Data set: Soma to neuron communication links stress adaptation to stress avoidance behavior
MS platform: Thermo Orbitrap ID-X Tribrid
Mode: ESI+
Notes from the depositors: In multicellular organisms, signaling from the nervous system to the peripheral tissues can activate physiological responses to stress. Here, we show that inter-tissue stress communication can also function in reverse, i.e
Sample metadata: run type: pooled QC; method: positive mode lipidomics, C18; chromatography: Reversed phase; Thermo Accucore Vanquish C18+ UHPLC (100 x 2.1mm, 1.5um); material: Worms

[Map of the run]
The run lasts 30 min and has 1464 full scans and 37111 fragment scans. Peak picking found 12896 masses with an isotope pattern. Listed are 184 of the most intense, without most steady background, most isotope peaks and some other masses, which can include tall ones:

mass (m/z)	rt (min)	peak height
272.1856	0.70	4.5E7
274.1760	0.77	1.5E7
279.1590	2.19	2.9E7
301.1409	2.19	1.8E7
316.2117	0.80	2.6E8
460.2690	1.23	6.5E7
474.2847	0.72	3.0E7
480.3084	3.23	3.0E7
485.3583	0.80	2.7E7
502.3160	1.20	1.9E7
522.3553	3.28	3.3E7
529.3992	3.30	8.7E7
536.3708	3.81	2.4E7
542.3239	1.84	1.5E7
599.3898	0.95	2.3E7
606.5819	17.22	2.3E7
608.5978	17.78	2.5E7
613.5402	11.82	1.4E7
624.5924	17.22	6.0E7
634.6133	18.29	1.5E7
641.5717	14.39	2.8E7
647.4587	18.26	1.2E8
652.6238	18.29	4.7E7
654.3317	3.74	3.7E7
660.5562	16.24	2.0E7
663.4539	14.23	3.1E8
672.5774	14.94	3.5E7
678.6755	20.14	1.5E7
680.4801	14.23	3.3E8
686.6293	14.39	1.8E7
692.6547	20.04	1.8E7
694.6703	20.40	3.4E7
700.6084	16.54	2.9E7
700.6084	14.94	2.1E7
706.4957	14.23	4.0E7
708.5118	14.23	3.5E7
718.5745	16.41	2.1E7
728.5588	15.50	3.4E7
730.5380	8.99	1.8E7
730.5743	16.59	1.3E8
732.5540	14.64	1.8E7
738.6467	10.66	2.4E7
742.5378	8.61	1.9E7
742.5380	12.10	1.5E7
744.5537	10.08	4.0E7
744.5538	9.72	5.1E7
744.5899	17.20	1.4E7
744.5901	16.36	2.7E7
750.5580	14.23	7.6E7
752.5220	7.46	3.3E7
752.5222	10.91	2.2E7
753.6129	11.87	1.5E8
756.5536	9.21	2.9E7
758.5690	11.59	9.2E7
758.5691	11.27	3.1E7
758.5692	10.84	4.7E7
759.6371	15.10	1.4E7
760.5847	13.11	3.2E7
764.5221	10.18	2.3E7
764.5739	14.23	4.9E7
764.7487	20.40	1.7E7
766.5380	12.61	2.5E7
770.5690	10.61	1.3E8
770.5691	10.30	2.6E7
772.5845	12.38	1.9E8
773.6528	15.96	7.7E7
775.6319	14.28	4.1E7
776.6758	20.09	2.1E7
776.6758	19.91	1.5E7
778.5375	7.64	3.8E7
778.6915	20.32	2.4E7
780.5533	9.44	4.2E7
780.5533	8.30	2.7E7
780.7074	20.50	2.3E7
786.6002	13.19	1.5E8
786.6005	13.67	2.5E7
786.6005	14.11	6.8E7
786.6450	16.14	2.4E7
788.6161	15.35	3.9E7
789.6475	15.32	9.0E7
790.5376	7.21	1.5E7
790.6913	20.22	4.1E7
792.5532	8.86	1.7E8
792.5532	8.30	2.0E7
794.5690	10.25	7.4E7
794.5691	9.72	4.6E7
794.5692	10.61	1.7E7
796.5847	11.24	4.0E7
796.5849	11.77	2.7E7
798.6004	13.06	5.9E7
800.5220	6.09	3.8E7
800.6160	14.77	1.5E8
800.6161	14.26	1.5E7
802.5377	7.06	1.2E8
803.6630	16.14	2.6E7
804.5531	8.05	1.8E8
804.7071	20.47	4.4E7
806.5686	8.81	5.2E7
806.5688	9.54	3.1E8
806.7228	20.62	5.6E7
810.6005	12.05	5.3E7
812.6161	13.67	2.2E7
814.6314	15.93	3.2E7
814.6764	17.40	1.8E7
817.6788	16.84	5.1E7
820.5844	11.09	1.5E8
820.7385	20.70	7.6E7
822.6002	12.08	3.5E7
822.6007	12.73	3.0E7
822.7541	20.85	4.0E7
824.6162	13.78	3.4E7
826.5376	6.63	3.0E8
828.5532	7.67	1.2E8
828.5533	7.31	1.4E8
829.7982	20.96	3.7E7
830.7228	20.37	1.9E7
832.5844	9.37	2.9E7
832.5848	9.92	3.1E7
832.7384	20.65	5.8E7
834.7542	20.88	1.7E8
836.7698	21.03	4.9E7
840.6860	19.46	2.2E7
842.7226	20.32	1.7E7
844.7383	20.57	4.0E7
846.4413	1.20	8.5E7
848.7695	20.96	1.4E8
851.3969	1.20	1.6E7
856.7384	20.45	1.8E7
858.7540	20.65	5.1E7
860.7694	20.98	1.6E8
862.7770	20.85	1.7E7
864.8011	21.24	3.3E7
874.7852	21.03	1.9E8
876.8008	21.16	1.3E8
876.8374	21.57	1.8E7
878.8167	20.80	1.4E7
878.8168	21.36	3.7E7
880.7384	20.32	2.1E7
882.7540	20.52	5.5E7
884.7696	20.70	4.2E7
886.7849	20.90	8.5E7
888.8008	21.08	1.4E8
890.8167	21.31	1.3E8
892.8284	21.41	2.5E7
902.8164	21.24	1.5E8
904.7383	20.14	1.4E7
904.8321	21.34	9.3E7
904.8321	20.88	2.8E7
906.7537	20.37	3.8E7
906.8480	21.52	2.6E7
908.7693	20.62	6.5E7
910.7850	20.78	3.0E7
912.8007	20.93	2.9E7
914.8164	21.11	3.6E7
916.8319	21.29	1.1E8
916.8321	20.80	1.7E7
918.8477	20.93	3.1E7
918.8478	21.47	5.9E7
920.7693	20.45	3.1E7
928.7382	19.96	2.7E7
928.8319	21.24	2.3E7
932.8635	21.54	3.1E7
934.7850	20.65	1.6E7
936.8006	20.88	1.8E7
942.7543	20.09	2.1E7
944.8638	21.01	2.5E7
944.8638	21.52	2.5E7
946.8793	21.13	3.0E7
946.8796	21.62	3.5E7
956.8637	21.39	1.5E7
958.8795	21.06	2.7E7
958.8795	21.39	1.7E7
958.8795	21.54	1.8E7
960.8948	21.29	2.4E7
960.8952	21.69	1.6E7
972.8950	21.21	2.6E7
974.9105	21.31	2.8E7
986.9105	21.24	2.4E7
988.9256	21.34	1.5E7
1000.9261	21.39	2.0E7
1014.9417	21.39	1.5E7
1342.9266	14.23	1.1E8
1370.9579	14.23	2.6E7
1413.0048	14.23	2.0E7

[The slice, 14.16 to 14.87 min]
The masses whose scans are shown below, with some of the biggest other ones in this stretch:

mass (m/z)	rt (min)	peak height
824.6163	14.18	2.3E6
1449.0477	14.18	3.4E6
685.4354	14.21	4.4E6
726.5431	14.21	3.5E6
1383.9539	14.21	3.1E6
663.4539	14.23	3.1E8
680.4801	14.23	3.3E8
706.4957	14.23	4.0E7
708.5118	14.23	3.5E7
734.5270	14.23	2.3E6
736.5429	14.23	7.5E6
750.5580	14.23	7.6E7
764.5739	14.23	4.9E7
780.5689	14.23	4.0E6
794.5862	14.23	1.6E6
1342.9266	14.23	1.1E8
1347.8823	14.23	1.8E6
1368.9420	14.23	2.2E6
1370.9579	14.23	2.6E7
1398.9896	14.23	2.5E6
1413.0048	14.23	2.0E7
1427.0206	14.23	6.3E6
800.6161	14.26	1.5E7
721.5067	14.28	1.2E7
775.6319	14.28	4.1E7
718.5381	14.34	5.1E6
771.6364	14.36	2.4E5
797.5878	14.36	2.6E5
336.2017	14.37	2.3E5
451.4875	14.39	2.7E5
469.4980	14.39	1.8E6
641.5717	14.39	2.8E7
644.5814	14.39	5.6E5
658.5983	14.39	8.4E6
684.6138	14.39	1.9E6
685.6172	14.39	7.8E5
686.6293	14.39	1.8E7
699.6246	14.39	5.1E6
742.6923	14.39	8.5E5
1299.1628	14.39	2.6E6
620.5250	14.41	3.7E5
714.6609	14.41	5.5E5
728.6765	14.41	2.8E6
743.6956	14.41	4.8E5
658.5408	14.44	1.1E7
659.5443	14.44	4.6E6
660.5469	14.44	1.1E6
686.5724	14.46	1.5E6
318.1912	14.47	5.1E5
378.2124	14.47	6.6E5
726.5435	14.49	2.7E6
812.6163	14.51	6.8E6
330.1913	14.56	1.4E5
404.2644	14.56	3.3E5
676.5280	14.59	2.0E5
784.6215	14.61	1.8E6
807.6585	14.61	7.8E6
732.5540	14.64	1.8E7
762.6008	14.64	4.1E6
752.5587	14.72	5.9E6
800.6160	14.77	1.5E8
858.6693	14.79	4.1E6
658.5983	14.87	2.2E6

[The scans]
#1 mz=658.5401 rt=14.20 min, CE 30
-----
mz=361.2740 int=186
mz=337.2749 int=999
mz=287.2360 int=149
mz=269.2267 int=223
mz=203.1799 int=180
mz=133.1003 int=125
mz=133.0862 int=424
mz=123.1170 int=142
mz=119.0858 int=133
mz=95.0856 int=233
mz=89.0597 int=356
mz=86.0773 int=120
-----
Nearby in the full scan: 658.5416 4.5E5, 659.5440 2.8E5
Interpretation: The ion is C41H72NO5+. Confidence 1.00. Class: Glycerolipids.
Peaks: 95.0856 = C7H11+ | 119.0858 = C9H11+ | 123.1170 = C9H15+ | 133.1003 = C10H13+ | 203.1799 = C15H23+ | 269.2267 = C20H29+ | 287.2360 = C20H31O+ | 337.2749 = C24H35N+• | 361.2740 = C23H37O3+

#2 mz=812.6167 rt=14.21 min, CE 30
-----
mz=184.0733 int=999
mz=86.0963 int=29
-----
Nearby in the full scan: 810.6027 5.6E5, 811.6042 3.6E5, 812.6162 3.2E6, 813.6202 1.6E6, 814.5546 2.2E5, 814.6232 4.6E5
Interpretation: Lipid PC 38:3 (C46H86NO8P, [M+H]+); chains and positions are not fixed. Confidence 0.96.
Peaks: 184.0733 = C5H15NO4P+

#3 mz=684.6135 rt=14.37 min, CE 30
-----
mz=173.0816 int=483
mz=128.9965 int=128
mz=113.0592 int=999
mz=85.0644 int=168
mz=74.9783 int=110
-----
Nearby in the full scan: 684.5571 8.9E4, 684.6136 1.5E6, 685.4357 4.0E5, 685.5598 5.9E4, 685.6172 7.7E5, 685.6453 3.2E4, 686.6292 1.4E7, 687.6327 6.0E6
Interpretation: Best ion formula, uncertain: C41H82NO6+. This scan alone may not settle the call. Confidence 0.80.
Peaks: 85.0644 = C5H9O+ | 113.0592 = C6H9O2+

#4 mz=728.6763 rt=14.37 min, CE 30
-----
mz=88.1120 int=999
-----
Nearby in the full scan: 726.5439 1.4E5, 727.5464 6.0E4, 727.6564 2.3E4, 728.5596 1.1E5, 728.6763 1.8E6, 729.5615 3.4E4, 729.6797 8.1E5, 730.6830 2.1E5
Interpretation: The ion is best explained as C44H90NO6+.

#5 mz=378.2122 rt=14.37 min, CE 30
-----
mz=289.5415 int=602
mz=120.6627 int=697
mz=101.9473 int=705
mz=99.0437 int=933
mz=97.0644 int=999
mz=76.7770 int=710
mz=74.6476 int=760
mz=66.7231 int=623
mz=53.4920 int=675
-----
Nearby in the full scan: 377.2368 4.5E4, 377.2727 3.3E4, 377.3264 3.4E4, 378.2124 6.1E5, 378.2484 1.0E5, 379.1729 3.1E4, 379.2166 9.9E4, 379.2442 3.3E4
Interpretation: The ion is C17H32NO8+. This scan alone may not settle the call. Much of the strong signal is not assigned to this ion.

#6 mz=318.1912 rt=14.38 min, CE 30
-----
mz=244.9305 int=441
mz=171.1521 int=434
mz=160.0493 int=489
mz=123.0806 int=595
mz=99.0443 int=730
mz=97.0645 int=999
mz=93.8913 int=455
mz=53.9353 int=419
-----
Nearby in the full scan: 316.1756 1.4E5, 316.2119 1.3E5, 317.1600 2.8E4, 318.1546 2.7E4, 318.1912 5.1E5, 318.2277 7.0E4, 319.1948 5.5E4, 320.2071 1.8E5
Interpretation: Best ion formula, uncertain: C15H28NO6+. This scan alone may not settle the call. Confidence 0.84.
Peaks: 97.0645 = C6H9O+ | 99.0443 = C5H7O2+ | 123.0806 = C8H11O+

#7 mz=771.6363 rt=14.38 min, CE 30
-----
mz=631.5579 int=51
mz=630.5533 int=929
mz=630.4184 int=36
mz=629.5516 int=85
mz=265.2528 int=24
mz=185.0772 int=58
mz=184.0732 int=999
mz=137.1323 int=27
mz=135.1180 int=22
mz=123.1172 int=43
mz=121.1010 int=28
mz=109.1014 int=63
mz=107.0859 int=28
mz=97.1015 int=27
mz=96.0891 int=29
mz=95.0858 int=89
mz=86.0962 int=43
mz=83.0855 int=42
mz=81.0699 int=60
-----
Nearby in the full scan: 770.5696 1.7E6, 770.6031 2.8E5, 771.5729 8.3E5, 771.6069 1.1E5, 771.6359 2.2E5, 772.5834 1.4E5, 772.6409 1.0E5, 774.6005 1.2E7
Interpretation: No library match. No formula scored well. Small ions: 109.1014 C8H13+, 95.0858 C7H11+, 81.0699 C6H9+. The spectrum may be mixed.

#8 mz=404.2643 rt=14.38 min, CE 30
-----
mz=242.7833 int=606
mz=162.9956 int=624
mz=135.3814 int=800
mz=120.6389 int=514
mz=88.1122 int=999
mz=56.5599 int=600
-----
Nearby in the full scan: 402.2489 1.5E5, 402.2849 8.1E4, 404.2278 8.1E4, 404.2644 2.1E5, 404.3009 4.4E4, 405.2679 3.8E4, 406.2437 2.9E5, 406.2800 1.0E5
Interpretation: Best ion formula, uncertain: C20H38NO7+. This scan alone may not settle the call. Much of the strong signal is not assigned to this ion.

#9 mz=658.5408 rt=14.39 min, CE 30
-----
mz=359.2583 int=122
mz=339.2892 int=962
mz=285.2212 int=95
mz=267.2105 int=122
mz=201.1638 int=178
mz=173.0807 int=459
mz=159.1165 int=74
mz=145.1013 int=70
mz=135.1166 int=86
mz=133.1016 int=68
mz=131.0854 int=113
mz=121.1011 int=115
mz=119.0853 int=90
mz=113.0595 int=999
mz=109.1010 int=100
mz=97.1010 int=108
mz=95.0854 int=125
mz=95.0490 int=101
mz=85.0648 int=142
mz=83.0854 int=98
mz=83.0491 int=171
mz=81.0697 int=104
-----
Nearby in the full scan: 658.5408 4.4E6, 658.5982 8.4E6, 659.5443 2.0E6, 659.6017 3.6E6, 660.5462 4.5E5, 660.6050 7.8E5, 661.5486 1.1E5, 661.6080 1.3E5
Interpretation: Best ion formula, uncertain: C41H72NO5+. The spectrum may be mixed.
Peaks: 81.0697 = C6H9+ | 83.0491 = C5H7O+ | 83.0854 = C6H11+ | 85.0648 = C5H9O+ | 95.0490 = C6H7O+ | 95.0854 = C7H11+ | 97.1010 = C7H13+ | 109.1010 = C8H13+ | 113.0595 = C6H9O2+ | 119.0853 = C9H11+ | 121.1011 = C9H13+ | 131.0854 = C10H11+ | 133.1016 = C10H13+ | 135.1166 = C10H15+ | 145.1013 = C11H13+ | 159.1165 = C12H15+ | 173.0807 = C8H13O4+ | 201.1638 = C15H21+ | 267.2105 = C20H27+ | 285.2212 = C20H29O+ | 339.2892 = C21H39O3+ | 359.2583 = C23H35O3+

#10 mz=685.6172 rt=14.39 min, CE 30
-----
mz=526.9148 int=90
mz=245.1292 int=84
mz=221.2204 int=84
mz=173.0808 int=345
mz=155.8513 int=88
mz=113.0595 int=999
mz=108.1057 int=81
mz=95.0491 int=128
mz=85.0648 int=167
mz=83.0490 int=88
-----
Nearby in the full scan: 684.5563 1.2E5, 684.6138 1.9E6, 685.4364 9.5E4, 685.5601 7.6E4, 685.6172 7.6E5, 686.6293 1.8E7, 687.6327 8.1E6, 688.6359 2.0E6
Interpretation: Best ion formula, uncertain: C41H82NO6+. The selected precursor is its M+1 isotope peak. Confidence 0.77.

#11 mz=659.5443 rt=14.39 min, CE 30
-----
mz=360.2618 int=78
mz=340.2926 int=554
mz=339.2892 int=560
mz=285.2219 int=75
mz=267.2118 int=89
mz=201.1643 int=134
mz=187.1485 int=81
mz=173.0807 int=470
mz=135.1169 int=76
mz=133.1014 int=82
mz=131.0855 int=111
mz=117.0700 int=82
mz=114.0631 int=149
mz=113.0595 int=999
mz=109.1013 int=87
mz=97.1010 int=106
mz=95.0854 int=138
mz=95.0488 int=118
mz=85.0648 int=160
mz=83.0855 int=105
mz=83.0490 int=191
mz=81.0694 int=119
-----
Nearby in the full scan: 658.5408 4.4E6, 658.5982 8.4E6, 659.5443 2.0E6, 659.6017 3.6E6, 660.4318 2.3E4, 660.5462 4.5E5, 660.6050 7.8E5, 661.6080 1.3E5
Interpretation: Best ion formula, uncertain: C41H72NO5+. The spectrum may be mixed.

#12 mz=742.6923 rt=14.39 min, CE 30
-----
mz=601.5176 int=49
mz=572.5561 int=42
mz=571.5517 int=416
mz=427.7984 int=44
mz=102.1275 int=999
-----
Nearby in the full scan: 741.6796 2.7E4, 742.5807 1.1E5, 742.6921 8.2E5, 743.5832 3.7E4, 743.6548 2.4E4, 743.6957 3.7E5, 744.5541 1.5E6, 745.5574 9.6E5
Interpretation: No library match. Formula candidates: C45H92NO6+ 0.76. Small ions: 102.1275 C6H16N+.

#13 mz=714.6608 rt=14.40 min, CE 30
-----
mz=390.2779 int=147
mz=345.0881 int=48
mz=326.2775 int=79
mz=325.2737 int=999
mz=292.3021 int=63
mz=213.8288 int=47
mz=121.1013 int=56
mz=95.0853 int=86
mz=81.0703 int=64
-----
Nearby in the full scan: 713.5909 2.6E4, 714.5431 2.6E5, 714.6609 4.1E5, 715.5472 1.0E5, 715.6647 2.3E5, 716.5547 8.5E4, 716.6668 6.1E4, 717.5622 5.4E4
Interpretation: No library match. Formula candidates: C43H88NO6+ 0.86. The first would be C43H84O6 as [M+NH4]+. Under C43H88NO6+: fragments: 325.2737 C20H37O3+, 121.1013 C9H13+, 95.0853 C7H11+, 81.0703 C6H9+.

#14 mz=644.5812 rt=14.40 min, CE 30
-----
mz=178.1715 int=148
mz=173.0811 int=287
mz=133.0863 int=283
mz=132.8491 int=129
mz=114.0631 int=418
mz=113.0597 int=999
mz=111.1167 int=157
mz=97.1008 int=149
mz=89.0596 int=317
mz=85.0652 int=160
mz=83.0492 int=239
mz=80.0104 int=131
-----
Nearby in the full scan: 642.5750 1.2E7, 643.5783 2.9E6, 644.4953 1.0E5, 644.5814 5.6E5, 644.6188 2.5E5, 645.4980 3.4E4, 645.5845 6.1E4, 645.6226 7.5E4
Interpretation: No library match. No formula scored well. Small ions: 113.0597 C6H9O2+, 111.1167 C8H15+, 97.1008 C7H13+, 89.0596 C4H9O2+, 83.0492 C5H7O+.

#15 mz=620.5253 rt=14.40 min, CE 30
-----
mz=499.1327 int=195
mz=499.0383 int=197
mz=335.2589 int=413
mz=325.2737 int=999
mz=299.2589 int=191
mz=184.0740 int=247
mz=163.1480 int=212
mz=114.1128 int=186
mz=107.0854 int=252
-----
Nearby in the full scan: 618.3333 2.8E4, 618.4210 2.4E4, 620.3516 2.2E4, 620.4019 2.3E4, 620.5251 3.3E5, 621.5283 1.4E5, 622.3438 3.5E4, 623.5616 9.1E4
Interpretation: Ion C38H70NO5+, likely [M+NH4]+ of C38H66O5; structure open. Confidence 0.81. Class: Glycerolipids.
Peaks: 107.0854 = C8H11+ | 163.1480 = C12H19+ | 325.2737 = C20H37O3+

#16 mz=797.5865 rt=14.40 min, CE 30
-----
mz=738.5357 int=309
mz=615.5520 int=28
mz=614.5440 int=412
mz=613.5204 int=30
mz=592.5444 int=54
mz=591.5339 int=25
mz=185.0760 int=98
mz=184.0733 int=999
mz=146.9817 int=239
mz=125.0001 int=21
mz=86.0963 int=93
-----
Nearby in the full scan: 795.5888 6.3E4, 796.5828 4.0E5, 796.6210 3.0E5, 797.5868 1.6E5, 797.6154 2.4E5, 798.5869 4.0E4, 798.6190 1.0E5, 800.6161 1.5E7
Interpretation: Best ion formula, uncertain: C45H83NO8P+. The spectrum may be mixed.

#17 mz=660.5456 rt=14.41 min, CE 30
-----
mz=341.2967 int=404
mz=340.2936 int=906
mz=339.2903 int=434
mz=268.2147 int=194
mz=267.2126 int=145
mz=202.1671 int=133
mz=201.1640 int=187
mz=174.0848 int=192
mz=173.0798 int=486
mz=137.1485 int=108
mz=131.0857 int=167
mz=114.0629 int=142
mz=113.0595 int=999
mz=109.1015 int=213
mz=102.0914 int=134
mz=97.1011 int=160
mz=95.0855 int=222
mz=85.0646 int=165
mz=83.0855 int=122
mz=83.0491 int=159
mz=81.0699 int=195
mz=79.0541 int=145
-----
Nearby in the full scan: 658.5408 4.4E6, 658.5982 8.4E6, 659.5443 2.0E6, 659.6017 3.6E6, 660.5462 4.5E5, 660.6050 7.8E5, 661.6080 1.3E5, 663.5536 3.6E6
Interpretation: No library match. No formula scored well. Small ions: 131.0857 C10H11+, 113.0595 C6H9O2+, 109.1015 C8H13+, 102.0914 C5H12NO+, 97.1011 C7H13+, 95.0855 C7H11+, 85.0646 C5H9O+, 83.0855 C6H11+, 83.0491 C5H7O+, 81.0699 C6H9+, 79.0541 C6H7+. The spectrum may be mixed.

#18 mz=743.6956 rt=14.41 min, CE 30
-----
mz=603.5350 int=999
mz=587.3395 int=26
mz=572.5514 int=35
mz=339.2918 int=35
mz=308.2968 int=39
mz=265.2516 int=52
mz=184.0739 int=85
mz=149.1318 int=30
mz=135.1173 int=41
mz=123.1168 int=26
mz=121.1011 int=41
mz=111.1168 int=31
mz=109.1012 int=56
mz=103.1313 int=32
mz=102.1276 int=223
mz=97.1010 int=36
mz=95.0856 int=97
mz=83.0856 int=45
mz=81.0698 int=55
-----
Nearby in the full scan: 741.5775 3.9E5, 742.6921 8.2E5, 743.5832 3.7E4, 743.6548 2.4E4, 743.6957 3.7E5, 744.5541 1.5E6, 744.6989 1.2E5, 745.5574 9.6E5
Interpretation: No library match. No formula scored well. Small ions: 109.1012 C8H13+, 102.1276 C6H16N+, 95.0856 C7H11+, 81.0698 C6H9+.

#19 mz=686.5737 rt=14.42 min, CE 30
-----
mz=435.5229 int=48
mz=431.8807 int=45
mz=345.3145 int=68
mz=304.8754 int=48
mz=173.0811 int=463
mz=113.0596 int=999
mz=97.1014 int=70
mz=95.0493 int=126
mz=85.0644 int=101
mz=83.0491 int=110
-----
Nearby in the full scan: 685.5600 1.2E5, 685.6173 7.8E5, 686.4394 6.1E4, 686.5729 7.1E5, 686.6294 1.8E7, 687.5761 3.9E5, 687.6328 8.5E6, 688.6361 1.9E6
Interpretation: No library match. No formula scored well. Small ions: 173.0811 C8H13O4+, 113.0596 C6H9O2+, 97.1014 C7H13+, 95.0493 C6H7O+, 85.0644 C5H9O+, 83.0491 C5H7O+. The spectrum may be mixed.

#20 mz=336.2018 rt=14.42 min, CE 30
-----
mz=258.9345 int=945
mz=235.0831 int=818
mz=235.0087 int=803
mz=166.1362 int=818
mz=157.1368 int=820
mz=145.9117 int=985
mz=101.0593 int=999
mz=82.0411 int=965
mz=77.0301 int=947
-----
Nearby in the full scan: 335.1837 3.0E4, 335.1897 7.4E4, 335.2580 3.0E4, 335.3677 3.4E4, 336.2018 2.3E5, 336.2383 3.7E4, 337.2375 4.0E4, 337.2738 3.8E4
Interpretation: Best ion formula, uncertain: C15H30NO7+. This ion alone may not settle the call. Much of the strong signal is not assigned to this ion.

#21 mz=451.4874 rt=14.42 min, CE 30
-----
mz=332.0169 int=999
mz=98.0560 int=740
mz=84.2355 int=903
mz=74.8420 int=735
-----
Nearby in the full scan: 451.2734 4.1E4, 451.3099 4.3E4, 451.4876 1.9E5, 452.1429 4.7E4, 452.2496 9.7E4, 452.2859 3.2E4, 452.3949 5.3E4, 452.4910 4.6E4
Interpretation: Best ion formula, uncertain: C31H63O+. This ion alone may not settle the call. Much of the strong signal is not assigned to this ion. The spectrum may be mixed.

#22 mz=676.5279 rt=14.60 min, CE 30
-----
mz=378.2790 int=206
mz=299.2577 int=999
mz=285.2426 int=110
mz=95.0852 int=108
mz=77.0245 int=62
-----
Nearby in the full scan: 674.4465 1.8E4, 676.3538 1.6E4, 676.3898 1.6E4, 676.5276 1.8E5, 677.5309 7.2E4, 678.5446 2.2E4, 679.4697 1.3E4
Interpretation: The ion is C37H75NO7P+. Confidence 0.98. Class: Glycerophospholipids.
Peaks: 95.0852 = C7H11+ | 285.2426 = C17H33O3+ | 299.2577 = C18H35O3+

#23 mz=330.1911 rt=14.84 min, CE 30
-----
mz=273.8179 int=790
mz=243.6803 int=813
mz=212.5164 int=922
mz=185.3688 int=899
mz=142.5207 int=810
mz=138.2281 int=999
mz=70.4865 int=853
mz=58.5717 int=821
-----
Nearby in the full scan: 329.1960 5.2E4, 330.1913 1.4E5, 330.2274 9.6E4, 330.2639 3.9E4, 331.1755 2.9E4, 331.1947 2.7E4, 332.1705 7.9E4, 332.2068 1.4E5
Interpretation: Best ion formula, uncertain: C16H28NO6+. This scan alone may not settle the call. Much of the strong signal is not assigned to this ion.

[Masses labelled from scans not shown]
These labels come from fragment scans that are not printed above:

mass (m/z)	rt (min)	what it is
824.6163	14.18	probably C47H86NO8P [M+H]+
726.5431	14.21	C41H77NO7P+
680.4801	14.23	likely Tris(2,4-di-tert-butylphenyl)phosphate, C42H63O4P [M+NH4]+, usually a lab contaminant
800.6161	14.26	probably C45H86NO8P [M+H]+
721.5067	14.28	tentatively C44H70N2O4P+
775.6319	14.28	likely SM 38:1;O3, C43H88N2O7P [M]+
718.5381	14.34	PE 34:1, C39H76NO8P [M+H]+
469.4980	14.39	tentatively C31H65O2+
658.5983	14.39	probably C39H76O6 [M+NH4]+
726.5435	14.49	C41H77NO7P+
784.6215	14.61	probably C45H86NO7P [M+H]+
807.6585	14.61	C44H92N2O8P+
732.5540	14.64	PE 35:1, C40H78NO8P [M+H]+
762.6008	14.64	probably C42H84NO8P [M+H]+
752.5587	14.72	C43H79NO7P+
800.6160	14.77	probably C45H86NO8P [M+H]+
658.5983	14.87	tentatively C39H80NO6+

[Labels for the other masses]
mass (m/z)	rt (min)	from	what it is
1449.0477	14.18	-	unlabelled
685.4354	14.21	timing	probably [M+Na]+ of the molecule that gives 680.4801 (likely Tris(2,4-di-tert-butylphenyl)phosphate), usually a lab contaminant
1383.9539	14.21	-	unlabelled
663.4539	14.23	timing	probably [M+H]+ of the molecule that gives 680.4801 (likely Tris(2,4-di-tert-butylphenyl)phosphate), usually a lab contaminant
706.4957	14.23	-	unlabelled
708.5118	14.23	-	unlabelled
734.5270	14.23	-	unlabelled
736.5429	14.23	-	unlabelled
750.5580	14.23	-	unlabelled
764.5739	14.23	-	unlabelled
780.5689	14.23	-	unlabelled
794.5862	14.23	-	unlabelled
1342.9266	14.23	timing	probably [2M+NH4]+ of the molecule that gives 680.4801 (likely Tris(2,4-di-tert-butylphenyl)phosphate), usually a lab contaminant
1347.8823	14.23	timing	probably [2M+Na]+ of the molecule that gives 680.4801 (likely Tris(2,4-di-tert-butylphenyl)phosphate), usually a lab contaminant
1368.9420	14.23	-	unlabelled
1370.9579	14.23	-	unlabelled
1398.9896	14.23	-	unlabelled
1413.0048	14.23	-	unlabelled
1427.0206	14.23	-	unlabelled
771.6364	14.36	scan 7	unlabelled
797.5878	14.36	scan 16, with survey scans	probably an isotope peak of 796.5839
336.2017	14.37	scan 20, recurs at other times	tentatively C15H30NO7+ (the spectrum may be mixed) (perhaps background, or a peak's tail)
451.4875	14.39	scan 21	tentatively C31H63O+ (the spectrum may be mixed)
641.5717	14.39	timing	probably [M+H]+ of the molecule that gives 658.5983 (C39H76O6)
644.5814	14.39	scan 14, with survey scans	probably an isotope peak of 641.5717
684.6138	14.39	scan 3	tentatively C41H82NO6+
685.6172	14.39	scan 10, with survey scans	probably an isotope peak of 684.6138
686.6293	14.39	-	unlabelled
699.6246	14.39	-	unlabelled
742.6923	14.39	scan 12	unlabelled
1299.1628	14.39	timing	probably [2M+NH4]+ of the molecule that gives 658.5983 (C39H76O6)
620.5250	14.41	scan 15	probably C38H66O5 [M+NH4]+
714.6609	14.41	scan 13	unlabelled
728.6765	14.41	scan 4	C44H90NO6+
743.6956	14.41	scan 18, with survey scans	probably an isotope peak of 742.6923
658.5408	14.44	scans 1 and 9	C41H72NO5+
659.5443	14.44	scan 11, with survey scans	probably an isotope peak of 658.5408
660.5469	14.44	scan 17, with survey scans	probably an isotope peak of 658.5408
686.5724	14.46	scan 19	unlabelled
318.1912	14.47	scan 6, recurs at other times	tentatively C15H28NO6+ (perhaps background, or a peak's tail)
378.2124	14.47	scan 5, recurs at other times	probably C17H32NO8+ (the spectrum may be mixed) (perhaps background, or a peak's tail)
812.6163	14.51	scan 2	PC 38:3, C46H86NO8P [M+H]+
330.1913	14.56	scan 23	tentatively C16H28NO6+ (the spectrum may be mixed)
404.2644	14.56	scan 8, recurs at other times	tentatively C20H38NO7+ (the spectrum may be mixed) (perhaps background, or a peak's tail)
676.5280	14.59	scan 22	C37H75NO7P+
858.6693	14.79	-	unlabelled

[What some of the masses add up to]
- At 14.23 min, 5 masses probably come from one molecule, likely Tris(2,4-di-tert-butylphenyl)phosphate (C42H63O4P), usually a lab contaminant: 680.4801 [M+NH4]+, 663.4539 [M+H]+, 685.4354 [M+Na]+, 1347.8823 [2M+Na]+ and 1342.9266 [2M+NH4]+.
- At 14.39 min, 3 masses probably come from one molecule, C39H76O6: 658.5983 [M+NH4]+, 641.5717 [M+H]+ and 1299.1628 [2M+NH4]+.